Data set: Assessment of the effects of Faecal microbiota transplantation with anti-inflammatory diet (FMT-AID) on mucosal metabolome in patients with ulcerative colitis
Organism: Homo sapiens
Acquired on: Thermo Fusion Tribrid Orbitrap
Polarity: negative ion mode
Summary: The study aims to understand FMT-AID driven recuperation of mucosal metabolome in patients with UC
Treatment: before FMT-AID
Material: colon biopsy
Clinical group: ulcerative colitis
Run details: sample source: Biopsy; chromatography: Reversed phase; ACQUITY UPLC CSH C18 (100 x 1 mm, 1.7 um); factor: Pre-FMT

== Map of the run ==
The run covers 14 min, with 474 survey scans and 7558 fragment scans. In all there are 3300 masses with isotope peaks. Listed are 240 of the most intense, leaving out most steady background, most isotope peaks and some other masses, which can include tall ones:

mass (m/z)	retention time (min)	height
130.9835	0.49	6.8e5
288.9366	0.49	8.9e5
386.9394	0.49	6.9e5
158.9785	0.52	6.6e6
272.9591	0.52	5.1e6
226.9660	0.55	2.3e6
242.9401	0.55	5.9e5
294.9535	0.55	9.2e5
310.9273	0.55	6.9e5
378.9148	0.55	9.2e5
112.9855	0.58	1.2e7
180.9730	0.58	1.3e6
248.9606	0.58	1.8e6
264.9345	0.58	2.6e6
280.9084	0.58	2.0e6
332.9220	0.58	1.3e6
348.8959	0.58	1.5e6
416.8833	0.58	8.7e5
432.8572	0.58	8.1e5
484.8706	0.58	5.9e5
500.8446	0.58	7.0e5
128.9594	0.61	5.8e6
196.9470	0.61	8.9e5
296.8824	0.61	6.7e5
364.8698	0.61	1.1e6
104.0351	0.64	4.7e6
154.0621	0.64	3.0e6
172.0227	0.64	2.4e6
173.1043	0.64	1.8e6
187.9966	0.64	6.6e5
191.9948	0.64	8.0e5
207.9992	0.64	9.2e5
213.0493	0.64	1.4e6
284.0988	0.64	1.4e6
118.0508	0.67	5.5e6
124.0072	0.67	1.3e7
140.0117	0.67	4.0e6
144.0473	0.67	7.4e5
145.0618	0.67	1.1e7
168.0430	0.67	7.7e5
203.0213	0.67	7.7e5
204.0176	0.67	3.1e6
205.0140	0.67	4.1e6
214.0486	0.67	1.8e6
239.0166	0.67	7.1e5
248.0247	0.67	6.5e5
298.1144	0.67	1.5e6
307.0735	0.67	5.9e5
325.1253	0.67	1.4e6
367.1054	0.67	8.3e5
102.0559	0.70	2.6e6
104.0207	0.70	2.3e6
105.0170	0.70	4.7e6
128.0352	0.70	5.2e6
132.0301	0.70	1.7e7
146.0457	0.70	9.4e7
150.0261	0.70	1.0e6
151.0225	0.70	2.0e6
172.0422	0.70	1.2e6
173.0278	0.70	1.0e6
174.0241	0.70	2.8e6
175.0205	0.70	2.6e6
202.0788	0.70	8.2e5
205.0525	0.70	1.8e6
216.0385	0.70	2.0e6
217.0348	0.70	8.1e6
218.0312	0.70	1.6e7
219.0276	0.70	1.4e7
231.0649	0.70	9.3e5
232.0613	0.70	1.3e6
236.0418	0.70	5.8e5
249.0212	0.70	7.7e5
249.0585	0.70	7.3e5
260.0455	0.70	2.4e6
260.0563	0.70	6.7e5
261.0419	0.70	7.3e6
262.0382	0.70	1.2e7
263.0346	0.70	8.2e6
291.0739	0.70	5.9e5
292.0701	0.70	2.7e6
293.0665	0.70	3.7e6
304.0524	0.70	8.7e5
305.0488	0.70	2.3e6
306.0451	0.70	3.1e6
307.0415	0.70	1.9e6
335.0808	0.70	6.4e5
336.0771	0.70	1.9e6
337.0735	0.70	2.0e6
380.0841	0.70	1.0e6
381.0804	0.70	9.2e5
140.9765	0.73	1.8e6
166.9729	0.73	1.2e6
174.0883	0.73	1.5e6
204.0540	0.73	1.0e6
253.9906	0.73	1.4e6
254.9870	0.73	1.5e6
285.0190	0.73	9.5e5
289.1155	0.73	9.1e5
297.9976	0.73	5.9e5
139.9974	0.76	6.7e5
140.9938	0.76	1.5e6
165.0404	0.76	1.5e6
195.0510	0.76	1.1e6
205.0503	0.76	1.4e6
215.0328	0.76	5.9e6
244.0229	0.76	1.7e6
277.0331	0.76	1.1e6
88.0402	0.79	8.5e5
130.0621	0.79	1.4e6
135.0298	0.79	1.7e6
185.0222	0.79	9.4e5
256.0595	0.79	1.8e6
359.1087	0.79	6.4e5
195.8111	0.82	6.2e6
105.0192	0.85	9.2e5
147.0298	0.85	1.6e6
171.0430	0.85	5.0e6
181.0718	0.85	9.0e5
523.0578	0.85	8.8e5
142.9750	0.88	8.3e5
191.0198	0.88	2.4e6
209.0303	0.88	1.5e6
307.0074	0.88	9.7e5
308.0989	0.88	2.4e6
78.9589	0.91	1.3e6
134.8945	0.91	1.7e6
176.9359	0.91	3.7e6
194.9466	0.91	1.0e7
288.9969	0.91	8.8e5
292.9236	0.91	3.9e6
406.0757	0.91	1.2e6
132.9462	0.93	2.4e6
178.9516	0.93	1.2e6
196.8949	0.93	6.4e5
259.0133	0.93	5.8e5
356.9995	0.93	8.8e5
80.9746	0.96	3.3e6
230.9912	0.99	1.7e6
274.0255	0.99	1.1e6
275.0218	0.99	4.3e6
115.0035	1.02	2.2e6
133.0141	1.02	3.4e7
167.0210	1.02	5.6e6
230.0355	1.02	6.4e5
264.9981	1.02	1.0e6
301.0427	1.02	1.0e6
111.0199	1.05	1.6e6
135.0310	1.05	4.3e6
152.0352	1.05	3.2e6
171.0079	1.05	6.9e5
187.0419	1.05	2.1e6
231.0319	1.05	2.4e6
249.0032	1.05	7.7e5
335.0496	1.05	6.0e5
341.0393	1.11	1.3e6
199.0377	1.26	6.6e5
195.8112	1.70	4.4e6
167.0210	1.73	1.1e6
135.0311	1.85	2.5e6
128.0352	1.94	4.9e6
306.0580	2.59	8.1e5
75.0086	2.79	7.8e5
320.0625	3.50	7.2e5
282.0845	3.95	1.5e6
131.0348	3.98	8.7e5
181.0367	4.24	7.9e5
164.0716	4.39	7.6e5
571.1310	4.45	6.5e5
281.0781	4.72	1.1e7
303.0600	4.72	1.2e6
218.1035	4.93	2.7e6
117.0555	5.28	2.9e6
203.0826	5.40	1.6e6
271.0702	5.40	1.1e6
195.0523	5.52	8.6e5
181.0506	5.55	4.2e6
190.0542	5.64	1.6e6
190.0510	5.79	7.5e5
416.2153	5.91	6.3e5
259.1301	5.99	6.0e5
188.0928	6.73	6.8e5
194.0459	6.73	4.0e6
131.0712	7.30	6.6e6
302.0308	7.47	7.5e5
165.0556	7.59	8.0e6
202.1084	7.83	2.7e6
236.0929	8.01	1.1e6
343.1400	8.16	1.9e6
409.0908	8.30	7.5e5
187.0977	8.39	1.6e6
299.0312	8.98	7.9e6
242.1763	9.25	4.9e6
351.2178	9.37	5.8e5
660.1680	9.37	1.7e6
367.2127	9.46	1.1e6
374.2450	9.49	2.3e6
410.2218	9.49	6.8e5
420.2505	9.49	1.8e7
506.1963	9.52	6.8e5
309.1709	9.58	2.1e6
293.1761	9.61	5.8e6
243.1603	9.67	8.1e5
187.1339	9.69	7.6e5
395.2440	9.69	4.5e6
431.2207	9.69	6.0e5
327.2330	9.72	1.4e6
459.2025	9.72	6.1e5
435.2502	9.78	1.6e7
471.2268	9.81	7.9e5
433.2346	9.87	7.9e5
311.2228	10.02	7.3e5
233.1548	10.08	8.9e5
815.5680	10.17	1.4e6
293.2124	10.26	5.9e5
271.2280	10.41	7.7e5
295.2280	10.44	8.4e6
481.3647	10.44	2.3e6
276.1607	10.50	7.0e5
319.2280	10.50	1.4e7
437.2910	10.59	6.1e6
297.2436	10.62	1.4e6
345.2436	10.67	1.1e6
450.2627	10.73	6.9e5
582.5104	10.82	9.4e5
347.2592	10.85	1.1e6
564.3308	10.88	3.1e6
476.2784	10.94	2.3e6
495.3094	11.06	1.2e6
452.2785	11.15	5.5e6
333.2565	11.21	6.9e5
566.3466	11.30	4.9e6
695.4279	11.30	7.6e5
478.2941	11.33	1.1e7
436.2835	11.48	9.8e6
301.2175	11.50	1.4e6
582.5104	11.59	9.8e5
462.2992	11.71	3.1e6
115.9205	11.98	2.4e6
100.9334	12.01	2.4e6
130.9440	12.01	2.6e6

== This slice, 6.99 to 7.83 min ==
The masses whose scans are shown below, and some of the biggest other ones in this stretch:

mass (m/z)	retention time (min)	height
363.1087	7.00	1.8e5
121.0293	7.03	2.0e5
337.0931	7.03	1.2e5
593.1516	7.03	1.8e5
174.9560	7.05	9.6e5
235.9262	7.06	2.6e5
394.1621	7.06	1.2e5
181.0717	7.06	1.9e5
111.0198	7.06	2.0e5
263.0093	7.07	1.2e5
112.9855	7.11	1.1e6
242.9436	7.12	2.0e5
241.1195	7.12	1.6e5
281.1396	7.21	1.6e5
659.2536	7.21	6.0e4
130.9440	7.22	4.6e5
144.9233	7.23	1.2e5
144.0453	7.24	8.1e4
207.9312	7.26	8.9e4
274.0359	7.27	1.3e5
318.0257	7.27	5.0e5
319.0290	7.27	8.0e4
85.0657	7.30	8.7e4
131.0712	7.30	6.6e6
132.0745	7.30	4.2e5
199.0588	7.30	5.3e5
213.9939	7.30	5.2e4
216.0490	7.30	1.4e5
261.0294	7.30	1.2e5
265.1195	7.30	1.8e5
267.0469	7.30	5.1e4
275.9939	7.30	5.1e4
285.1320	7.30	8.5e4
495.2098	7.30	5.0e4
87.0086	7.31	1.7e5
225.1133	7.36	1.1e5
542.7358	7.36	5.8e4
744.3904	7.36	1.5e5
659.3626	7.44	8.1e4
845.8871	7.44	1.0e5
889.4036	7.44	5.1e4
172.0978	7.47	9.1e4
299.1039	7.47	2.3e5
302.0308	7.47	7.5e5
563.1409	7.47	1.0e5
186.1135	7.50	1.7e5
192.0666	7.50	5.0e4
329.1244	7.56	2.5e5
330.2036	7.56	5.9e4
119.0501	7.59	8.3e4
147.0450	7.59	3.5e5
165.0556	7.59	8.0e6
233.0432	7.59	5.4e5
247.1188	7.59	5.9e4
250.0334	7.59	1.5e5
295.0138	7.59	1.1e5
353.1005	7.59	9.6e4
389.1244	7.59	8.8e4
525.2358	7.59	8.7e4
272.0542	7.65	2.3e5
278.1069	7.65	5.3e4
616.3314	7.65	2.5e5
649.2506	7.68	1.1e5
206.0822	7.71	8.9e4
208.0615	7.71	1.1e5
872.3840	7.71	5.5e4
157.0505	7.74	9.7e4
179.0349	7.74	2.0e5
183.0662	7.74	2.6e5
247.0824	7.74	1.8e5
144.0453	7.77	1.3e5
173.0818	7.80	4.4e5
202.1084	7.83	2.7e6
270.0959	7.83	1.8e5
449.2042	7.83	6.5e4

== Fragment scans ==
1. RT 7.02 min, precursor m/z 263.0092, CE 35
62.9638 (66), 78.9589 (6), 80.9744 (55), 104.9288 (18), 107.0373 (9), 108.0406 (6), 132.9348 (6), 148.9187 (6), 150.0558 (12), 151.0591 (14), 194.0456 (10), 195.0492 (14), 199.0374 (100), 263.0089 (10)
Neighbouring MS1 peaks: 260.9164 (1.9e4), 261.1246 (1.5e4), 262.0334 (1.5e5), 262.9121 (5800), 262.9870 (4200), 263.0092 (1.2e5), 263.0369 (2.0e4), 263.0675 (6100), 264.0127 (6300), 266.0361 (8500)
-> Tentative formulas, best first: C5H13O8P2- 0.87. If right, neutral C5H14O8P2, [M-H]-. If C5H13O8P2-: fragments: 80.9744 H2O3P-, 78.9589 O3P-.

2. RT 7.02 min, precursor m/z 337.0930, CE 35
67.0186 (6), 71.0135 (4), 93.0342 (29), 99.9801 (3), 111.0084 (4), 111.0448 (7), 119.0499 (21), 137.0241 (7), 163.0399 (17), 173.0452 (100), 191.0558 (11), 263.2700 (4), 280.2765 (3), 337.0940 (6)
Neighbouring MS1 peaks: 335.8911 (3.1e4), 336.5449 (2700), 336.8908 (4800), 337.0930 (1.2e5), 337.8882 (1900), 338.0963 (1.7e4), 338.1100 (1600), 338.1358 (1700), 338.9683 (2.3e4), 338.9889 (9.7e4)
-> Neutral formula C16H18O8 ([M-H]-); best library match 4-P-Coumaroylquinic acid, SMILES O=C(C=Cc1ccc(O)cc1)OC1C(O)CC(O)(C(=O)O)CC1O.
Peak assignments: 67.0186 = C4H3O-; 71.0135 = C3H3O2-; 93.0342 = C6H5O-; 111.0084 = C5H3O3-; 111.0448 = C6H7O2-; 119.0499 = C8H7O-; 137.0241 = C7H5O3-; 163.0399 = C9H7O3- coumarate; 173.0452 = C7H9O5-; 191.0558 = C7H11O6- quinate; 337.0940 = precursor

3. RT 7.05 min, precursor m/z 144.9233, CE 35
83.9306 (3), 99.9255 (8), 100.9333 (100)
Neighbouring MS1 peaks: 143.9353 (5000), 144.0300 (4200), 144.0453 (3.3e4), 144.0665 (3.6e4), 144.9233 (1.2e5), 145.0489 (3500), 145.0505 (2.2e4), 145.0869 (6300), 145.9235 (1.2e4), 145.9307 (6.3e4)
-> Reads as inorganic or metal-containing ion. Confidence 0.80.

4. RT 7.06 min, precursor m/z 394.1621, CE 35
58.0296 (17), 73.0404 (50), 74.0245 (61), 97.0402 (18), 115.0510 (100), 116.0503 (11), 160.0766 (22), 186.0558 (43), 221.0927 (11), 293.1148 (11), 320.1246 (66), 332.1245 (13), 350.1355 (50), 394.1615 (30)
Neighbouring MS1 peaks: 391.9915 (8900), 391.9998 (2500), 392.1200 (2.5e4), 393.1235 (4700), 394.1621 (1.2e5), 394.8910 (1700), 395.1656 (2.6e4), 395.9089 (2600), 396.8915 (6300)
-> Ion formula C18H24N3O7-; adduct and structure open. Confidence 1.00.
Peak assignments: 58.0296 = C2H4NO-; 73.0404 = C2H5N2O-; 74.0245 = C2H4NO2-; 97.0402 = C4H5N2O-; 115.0510 = C4H7N2O2-; 116.0503 = C8H6N-; 160.0766 = C10H10NO-; 186.0558 = C11H8NO2-; 221.0927 = C11H13N2O3-; 320.1246 = C15H18N3O5-; 332.1245 = C16H18N3O5-; 350.1355 = C16H20N3O6-; 394.1615 = precursor

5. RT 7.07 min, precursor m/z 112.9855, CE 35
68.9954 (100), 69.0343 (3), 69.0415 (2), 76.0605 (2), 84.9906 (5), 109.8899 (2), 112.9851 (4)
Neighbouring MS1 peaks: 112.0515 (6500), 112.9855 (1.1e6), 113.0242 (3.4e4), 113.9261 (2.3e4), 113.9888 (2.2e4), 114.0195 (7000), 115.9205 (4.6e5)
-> [M-H]- of C2HF3O2, probably Trifluoroacetic acid, O=C(O)C(F)(F)F. Confidence 0.81.
Peak assignments: 68.9954 = CF3-; 84.9906 = CF3O-; 112.9851 = precursor
Ranked candidates for C2HF3O2 [M-H]-: 0.81 Trifluoroacetic acid, O=C(O)C(F)(F)F; 0.19 something else

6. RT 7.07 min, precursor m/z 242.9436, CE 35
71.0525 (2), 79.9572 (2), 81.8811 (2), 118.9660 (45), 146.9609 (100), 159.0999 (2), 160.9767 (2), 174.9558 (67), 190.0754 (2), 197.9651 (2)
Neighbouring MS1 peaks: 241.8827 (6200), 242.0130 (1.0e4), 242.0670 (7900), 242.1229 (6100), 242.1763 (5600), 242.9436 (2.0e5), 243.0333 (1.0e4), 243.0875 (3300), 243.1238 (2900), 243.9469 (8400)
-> Reads as inorganic or metal-containing ion. A better scan would help confirm this. Confidence 0.78.

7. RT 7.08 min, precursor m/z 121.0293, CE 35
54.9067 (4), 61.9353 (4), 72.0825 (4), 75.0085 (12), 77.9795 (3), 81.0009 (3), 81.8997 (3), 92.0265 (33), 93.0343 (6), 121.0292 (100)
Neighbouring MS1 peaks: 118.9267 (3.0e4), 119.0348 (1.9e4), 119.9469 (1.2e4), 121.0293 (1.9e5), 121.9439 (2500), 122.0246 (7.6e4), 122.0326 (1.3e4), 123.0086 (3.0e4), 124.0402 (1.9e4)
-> [M-H]- of C7H6O2; best candidate, uncertain: 4-hydroxybenzaldehyde, O=Cc1ccc(O)cc1. A better scan would help confirm this. Confidence 0.61.
Peak assignments: 92.0265 = C6H4O-•; 93.0343 = C6H5O-; 121.0292 = precursor
Ranked candidates for C7H6O2 [M-H]-: 0.61 4-hydroxybenzaldehyde, O=Cc1ccc(O)cc1; 0.17 3-Hydroxybenzaldehyde, O=Cc1cccc(O)c1; 0.22 something else

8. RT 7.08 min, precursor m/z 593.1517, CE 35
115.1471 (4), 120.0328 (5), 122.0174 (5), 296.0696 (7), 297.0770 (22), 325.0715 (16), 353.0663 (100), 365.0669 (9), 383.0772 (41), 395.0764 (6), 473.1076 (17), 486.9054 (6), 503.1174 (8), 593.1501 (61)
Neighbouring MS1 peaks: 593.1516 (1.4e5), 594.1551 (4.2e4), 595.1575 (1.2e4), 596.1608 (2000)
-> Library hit: Vicenin 2; C27H30O15; [M-H]-; O=c1cc(-c2ccc(O)cc2)oc2c(C3OC(CO)C(O)C(O)C3O)c(O)c(C3OC(CO)C(O)C(O)C3O)c(O)c12. Ambiguous: 5,7-dihydroxy-3-(4-hydroxyphenyl)-6,8-bis[3,4,5-trihydroxy-6-(hydroxymethyl)oxan-2-yl]chromen-4-one (O=c1c(-c2ccc(O)cc2)coc2c(C3OC(CO)C(O)C(O)C3O)c(O)c(C3OC(CO)C(O)C(O)C3O)c(O)c12) fits too.
Peak assignments: 297.0770 = C17H13O5-; 325.0715 = C18H13O6-; 353.0663 = C19H13O7-; 383.0772 = C20H15O8-; 395.0764 = C21H15O8-; 473.1076 = C23H21O11-; 503.1174 = C24H23O12-; 593.1501 = precursor

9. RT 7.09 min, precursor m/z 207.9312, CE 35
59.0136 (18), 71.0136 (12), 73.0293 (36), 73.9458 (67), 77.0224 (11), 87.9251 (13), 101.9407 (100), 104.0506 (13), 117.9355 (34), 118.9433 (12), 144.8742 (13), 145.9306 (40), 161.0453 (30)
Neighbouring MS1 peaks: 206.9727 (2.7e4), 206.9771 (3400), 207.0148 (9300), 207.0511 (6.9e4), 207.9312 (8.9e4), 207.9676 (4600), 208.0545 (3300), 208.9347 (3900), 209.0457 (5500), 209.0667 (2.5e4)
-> Reads as inorganic or metal-containing ion. Confidence 0.80.

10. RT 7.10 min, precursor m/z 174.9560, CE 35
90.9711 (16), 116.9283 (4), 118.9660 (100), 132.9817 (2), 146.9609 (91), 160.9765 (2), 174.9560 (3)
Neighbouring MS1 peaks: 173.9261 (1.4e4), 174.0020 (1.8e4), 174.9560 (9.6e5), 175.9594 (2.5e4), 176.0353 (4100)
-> Likely calcium adduct ion: CaC3H3O6-. Confidence 0.89.

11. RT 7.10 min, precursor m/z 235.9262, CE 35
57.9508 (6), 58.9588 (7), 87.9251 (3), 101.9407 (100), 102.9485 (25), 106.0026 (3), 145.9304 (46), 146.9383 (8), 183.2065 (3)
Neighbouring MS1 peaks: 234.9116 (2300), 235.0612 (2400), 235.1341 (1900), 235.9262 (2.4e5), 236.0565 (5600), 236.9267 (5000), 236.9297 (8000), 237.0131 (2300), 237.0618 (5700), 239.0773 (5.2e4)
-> Reads as inorganic or metal-containing ion. Confidence 0.80.

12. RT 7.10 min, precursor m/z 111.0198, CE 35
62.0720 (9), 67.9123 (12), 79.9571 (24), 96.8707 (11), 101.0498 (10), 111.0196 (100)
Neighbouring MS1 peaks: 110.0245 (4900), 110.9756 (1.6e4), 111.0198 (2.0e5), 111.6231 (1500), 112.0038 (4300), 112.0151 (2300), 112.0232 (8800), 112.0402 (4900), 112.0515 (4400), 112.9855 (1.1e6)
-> Reads as inorganic or metal-containing ion. Confidence 0.65.

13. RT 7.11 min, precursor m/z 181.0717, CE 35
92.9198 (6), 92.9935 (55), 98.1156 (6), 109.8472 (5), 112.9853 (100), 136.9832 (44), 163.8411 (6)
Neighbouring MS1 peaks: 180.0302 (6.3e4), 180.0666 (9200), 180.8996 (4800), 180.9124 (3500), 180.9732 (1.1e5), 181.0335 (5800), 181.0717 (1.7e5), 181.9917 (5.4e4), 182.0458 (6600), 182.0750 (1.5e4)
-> Best ion formula, uncertain: C6H13O6-. Much of the strong signal is not assigned to this ion.

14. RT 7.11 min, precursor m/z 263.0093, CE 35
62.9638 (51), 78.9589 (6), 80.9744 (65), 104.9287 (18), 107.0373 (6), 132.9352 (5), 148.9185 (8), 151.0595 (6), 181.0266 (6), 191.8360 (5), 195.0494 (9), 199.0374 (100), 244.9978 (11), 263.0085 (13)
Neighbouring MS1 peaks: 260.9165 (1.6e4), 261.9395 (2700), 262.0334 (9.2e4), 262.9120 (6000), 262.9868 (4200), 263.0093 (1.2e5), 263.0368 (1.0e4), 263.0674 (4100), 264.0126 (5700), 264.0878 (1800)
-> Best ion formula, uncertain: C5H13O8P2-. Confidence 0.89.
Peak assignments: 78.9589 = O3P-; 80.9744 = H2O3P-; 181.0266 = C5H10O5P-; 244.9978 = C5H11O7P2-; 263.0085 = precursor

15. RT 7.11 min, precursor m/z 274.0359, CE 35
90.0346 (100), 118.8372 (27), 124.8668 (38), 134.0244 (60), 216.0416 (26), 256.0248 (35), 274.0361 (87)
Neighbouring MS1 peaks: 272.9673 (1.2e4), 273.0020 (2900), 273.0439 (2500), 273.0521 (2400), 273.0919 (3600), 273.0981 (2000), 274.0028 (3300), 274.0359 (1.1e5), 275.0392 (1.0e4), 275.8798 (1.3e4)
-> Ion C13H8NO6-, likely [M-H]- of C13H9NO6; structure open. Confidence 0.71.
Peak assignments: 90.0346 = C6H4N-; 134.0244 = C7H4NO2-; 216.0416 = C12H8O4-•; 274.0361 = precursor
Ranked candidates for C13H9NO6 [M-H]-: 0.18 2-hydroxy-4-[(6-oxopyran-3-carbonyl)amino]benzoic acid, O=C(Nc1ccc(C(=O)O)c(O)c1)c1ccc(=O)oc1; 0.82 something else

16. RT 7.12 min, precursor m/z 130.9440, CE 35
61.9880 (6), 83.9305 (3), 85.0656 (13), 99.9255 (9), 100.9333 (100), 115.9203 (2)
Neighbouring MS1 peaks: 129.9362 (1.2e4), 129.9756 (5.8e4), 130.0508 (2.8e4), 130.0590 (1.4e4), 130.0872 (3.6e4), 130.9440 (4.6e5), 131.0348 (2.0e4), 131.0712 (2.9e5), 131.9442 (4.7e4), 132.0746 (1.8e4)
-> Reads as inorganic or metal-containing ion. Confidence 0.80.

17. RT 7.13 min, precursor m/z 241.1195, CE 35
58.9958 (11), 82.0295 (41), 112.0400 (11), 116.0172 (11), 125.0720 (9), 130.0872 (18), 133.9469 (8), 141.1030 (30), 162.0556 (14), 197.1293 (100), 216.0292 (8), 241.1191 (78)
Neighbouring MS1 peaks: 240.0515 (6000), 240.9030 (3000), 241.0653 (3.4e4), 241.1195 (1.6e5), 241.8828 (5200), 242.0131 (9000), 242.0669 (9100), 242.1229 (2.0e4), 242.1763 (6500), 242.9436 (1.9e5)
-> Ion C11H17N2O4-, likely [M-H]- of C11H18N2O4; structure open. Confidence 0.97.
Peak assignments: 82.0295 = C4H4NO-; 112.0400 = C5H6NO2-; 125.0720 = C6H9N2O-; 130.0872 = C6H12NO2-; 141.1030 = C7H13N2O-; 162.0556 = C9H8NO2-; 197.1293 = C10H17N2O2-; 241.1191 = precursor
Ranked candidates for C11H18N2O4 [M-H]-: 0.43 Pyroglutamylleucine, CC(C)CC(NC(=O)C1CCC(=O)N1)C(=O)O; 0.10 PyroglutamylIsoleucine, CCC(C)C(NC(=O)C1CCC(=O)N1)C(=O)O; 0.47 something else

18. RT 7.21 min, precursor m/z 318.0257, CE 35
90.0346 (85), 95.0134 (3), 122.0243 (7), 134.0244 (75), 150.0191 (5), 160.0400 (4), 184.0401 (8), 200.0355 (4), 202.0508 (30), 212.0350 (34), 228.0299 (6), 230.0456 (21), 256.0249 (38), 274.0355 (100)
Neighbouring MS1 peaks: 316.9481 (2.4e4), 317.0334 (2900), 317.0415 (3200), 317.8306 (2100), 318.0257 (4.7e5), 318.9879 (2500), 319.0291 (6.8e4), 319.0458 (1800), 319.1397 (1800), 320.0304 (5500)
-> Ion C14H8NO8-, likely [M-H]- of C14H9NO8; structure open. Confidence 0.98.
Peak assignments: 90.0346 = C6H4N-; 122.0243 = C6H4NO2-; 134.0244 = C7H4NO2-; 150.0191 = C7H4NO3-; 184.0401 = C11H6NO2-; 202.0508 = C11H8NO3-; 230.0456 = C12H8NO4-; 274.0355 = C13H8NO6-

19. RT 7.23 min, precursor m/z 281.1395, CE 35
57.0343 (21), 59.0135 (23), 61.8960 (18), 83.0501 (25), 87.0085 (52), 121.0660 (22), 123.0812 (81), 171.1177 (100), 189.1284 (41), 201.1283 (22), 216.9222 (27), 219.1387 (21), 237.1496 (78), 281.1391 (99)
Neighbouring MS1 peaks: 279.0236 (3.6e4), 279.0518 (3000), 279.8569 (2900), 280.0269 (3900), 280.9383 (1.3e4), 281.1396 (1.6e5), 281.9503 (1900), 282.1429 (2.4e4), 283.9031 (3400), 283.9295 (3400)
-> Ion C15H21O5-, likely [M-H]- of C15H22O5; structure open. Confidence 0.96.
Peak assignments: 57.0343 = C3H5O-; 59.0135 = C2H3O2-; 83.0501 = C5H7O-; 87.0085 = C3H3O3-; 121.0660 = C8H9O-; 123.0812 = C8H11O-; 171.1177 = C13H15-; 189.1284 = C13H17O-; 201.1283 = C14H17O-; 219.1387 = C14H19O2-; 237.1496 = C14H21O3-; 281.1391 = precursor
Ranked candidates for C15H22O5 [M-H]-: 0.43 CC(C=CC1(O)C2(C)COC1(C)CC(O)C2)=CC(=O)O; 0.09 CC(C=CC1CC2(CO2)CC(CC(=O)O)O1)=CCCO; 0.48 something else

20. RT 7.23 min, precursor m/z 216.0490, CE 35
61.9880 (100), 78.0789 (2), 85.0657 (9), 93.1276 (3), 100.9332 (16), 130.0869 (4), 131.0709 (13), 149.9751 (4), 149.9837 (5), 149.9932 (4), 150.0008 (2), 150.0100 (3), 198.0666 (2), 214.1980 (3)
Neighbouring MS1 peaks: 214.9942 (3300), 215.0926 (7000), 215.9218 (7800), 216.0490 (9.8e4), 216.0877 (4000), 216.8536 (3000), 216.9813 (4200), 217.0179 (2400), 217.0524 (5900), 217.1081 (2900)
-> Best ion formula, uncertain: C6H11NNaO6-. Another ion of the same compound would help confirm this. Confidence 0.76.
Peak assignments: 85.0657 = C5H9O-

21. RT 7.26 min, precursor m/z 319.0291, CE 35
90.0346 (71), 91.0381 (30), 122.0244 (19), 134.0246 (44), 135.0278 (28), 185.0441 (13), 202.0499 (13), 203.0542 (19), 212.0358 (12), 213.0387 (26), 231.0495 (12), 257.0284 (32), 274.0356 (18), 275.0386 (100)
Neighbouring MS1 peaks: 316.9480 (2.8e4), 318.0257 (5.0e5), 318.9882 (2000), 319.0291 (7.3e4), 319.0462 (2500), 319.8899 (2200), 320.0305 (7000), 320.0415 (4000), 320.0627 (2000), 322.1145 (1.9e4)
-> Ion formula C14H8NO8-; adduct and structure open. What was isolated is the M+1 isotope of that ion.

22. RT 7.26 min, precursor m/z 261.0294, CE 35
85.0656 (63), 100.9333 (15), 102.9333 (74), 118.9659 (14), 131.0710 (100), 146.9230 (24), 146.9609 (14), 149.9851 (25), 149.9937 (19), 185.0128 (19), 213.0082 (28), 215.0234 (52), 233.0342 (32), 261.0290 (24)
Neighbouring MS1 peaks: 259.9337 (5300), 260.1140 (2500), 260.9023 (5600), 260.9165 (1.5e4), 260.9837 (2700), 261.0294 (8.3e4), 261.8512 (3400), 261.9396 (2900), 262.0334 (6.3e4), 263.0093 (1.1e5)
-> Losses from the precursor: CO to 233.0342, CH2O2 to 215.0234.

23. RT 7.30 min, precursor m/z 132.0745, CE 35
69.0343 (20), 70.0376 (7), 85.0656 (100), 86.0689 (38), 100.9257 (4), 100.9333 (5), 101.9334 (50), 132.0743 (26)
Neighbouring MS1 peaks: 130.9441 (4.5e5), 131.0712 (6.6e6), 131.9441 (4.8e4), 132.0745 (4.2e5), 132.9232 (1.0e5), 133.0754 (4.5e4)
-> Unassigned.

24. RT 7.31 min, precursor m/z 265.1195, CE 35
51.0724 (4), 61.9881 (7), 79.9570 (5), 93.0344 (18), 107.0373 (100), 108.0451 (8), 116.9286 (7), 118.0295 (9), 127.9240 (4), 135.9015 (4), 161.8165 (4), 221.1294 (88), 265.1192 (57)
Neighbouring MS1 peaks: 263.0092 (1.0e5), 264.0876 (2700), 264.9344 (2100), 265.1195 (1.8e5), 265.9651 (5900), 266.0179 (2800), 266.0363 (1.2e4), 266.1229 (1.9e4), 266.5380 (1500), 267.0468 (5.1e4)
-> Ion C13H17N2O4-, likely [M-H]- of C13H18N2O4; structure open. Confidence 0.94.
Peak assignments: 93.0344 = C6H5O-; 107.0373 = C6H5NO-•; 108.0451 = C6H6NO-; 118.0295 = C7H4NO-; 221.1294 = C12H17N2O2-; 265.1192 = precursor
Ranked candidates for C13H18N2O4 [M-H]-: 0.14 CC(C)CC(N)C(=O)Nc1ccc(O)c(C(=O)O)c1; 0.14 CCC(C)C(N)C(=O)Nc1ccc(O)c(C(=O)O)c1; 0.72 something else

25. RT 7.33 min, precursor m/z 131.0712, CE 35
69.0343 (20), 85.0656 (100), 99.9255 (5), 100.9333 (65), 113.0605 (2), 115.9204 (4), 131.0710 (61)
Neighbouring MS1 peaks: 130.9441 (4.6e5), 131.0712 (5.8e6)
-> Reads as inorganic or metal-containing ion. Confidence 0.80.

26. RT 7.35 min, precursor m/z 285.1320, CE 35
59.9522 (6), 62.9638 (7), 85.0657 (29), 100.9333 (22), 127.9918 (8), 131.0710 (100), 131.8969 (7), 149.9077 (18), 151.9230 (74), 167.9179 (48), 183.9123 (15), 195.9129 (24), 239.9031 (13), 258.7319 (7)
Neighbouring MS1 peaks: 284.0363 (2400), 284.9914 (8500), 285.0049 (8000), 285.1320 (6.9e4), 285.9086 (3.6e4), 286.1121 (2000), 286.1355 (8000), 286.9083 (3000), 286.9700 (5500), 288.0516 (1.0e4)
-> Not annotated.

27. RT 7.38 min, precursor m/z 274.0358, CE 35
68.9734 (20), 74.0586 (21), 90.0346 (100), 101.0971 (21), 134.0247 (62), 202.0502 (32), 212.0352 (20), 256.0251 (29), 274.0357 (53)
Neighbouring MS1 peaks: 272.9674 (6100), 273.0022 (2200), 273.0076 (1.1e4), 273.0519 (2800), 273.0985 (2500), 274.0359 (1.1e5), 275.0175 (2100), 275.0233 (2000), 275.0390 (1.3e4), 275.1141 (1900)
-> Elutes with scan 18, whose fragments include this mass, so it may be a piece formed before the scan. Going by this scan only: Ion formula C13H8NO6-; adduct and structure open. Confidence 0.99.
Peak assignments: 90.0346 = C6H4N-; 134.0247 = C7H4NO2-; 202.0502 = C11H8NO3-; 274.0357 = precursor

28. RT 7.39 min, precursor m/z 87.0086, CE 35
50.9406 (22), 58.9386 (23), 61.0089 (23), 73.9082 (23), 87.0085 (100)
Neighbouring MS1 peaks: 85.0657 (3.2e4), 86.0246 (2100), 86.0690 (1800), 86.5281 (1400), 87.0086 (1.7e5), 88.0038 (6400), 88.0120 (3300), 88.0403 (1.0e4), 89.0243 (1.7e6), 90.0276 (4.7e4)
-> Reads as inorganic or metal-containing ion. Confidence 0.65.

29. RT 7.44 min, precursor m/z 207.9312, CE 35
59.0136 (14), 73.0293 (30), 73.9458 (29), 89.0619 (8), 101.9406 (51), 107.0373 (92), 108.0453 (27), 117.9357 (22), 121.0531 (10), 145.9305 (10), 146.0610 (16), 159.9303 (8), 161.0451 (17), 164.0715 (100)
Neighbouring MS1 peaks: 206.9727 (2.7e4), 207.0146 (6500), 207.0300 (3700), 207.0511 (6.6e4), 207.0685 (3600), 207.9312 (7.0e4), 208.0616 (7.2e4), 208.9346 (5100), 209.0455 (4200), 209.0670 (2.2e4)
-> Reads as inorganic or metal-containing ion. A better scan would help confirm this. Confidence 0.78. The spectrum may be mixed.

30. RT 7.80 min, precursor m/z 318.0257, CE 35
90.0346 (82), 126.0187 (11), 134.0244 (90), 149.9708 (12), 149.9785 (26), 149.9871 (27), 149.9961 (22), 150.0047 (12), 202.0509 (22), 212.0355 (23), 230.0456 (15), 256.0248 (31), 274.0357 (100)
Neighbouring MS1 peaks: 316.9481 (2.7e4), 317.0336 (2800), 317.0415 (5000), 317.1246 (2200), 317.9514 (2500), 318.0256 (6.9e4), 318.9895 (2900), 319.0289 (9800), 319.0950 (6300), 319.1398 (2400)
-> Ion C14H8NO8-, likely [M-H]- of C14H9NO8; structure open. Confidence 0.85.
Peak assignments: 90.0346 = C6H4N-; 134.0244 = C7H4NO2-; 202.0509 = C11H8NO3-; 230.0456 = C12H8NO4-; 274.0357 = C13H8NO6-

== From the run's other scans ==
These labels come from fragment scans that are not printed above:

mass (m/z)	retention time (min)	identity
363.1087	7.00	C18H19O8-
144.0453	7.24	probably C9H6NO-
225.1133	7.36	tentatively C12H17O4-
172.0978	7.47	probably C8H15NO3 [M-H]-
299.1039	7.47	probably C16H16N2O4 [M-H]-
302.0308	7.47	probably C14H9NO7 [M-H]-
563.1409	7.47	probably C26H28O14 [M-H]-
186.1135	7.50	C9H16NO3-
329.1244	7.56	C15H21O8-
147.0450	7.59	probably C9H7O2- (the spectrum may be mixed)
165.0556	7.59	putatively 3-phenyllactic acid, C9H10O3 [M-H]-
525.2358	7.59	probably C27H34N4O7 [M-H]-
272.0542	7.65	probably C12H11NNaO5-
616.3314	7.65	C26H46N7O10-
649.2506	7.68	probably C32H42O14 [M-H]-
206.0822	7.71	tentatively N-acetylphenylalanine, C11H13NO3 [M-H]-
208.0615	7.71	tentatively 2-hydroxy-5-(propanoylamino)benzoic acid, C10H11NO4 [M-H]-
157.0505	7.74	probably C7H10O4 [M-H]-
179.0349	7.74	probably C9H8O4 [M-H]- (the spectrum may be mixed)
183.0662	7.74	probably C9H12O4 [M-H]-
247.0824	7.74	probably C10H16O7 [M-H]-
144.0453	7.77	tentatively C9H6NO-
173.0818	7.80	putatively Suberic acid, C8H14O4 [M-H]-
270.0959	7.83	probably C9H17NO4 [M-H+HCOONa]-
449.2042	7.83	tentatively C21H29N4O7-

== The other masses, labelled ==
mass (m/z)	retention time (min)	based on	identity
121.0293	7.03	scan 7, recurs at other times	tentatively 4-hydroxybenzaldehyde, C7H6O2 [M-H]- (perhaps background, or a peak's tail)
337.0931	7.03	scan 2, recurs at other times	putatively 4-P-Coumaroylquinic acid, C16H18O8 [M-H]- (perhaps background, or a peak's tail)
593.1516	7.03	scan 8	putatively Vicenin 2 or an isomer, C27H30O15 [M-H]-
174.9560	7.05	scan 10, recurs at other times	probably a calcium adduct ion (perhaps background, or a peak's tail)
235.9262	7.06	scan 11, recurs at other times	probably an inorganic or metal-containing ion (perhaps background, or a peak's tail)
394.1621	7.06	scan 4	C18H24N3O7-
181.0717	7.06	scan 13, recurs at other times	tentatively C6H13O6- (the spectrum may be mixed) (perhaps background, or a peak's tail)
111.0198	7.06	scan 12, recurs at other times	probably an inorganic or metal-containing ion (perhaps background, or a peak's tail)
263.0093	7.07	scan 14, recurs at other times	tentatively C5H13O8P2- (perhaps background, or a peak's tail)
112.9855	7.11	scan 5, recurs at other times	likely Trifluoroacetic acid, C2HF3O2 [M-H]-, usually a lab contaminant (perhaps background, or a peak's tail)
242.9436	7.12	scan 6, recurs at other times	probably an inorganic or metal-containing ion (perhaps background, or a peak's tail)
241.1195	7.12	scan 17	probably C11H18N2O4 [M-H]-
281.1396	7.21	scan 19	probably C15H22O5 [M-H]-
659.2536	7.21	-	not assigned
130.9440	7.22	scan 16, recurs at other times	probably an inorganic or metal-containing ion (perhaps background, or a peak's tail)
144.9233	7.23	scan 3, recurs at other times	probably an inorganic or metal-containing ion (perhaps background, or a peak's tail)
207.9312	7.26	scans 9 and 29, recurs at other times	probably an inorganic or metal-containing ion (perhaps background, or a peak's tail)
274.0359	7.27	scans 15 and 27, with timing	C13H8NO6-, probably an in-source fragment of the molecule that gives 318.0257 (C14H9NO8)
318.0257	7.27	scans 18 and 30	probably C14H9NO8 [M-H]-
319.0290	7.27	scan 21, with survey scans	probably an isotope peak of 318.0257
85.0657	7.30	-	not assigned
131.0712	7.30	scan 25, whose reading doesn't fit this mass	not assigned
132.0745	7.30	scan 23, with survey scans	probably an isotope peak of 131.0712
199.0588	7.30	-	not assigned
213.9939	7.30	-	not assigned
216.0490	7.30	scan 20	tentatively C6H11NNaO6-
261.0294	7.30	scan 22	not assigned
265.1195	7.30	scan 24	probably C13H18N2O4 [M-H]-
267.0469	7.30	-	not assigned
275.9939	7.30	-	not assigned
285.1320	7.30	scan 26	not assigned
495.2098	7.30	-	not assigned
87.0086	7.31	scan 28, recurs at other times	probably an inorganic or metal-containing ion (perhaps background, or a peak's tail)
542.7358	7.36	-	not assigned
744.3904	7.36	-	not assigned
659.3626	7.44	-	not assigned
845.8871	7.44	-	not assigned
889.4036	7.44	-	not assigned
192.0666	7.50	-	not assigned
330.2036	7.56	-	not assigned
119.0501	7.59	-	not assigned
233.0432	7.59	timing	probably [M-H+HCOONa]- of the molecule that gives 165.0556 (putatively 3-phenyllactic acid)
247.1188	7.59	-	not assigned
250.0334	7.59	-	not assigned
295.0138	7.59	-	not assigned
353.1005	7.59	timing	probably [2M+Na-2H]- of the molecule that gives 165.0556 (putatively 3-phenyllactic acid)
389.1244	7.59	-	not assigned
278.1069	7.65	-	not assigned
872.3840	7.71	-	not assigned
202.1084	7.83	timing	probably [M-H]- of the molecule that gives 270.0959 (C9H17NO4)

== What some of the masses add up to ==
- At 7.27 min, 2 masses probably come from one molecule, C14H9NO8: 318.0257 [M-H]- and 274.0359 fragment.
- At 7.59 min, 3 masses probably come from one molecule, putatively 3-phenyllactic acid (C9H10O3): 165.0556 [M-H]-, 233.0432 [M-H+HCOONa]- and 353.1005 [2M+Na-2H]-.
- At 7.83 min, 2 masses probably come from one molecule, C9H17NO4: 270.0959 [M-H+HCOONa]- and 202.1084 [M-H]-.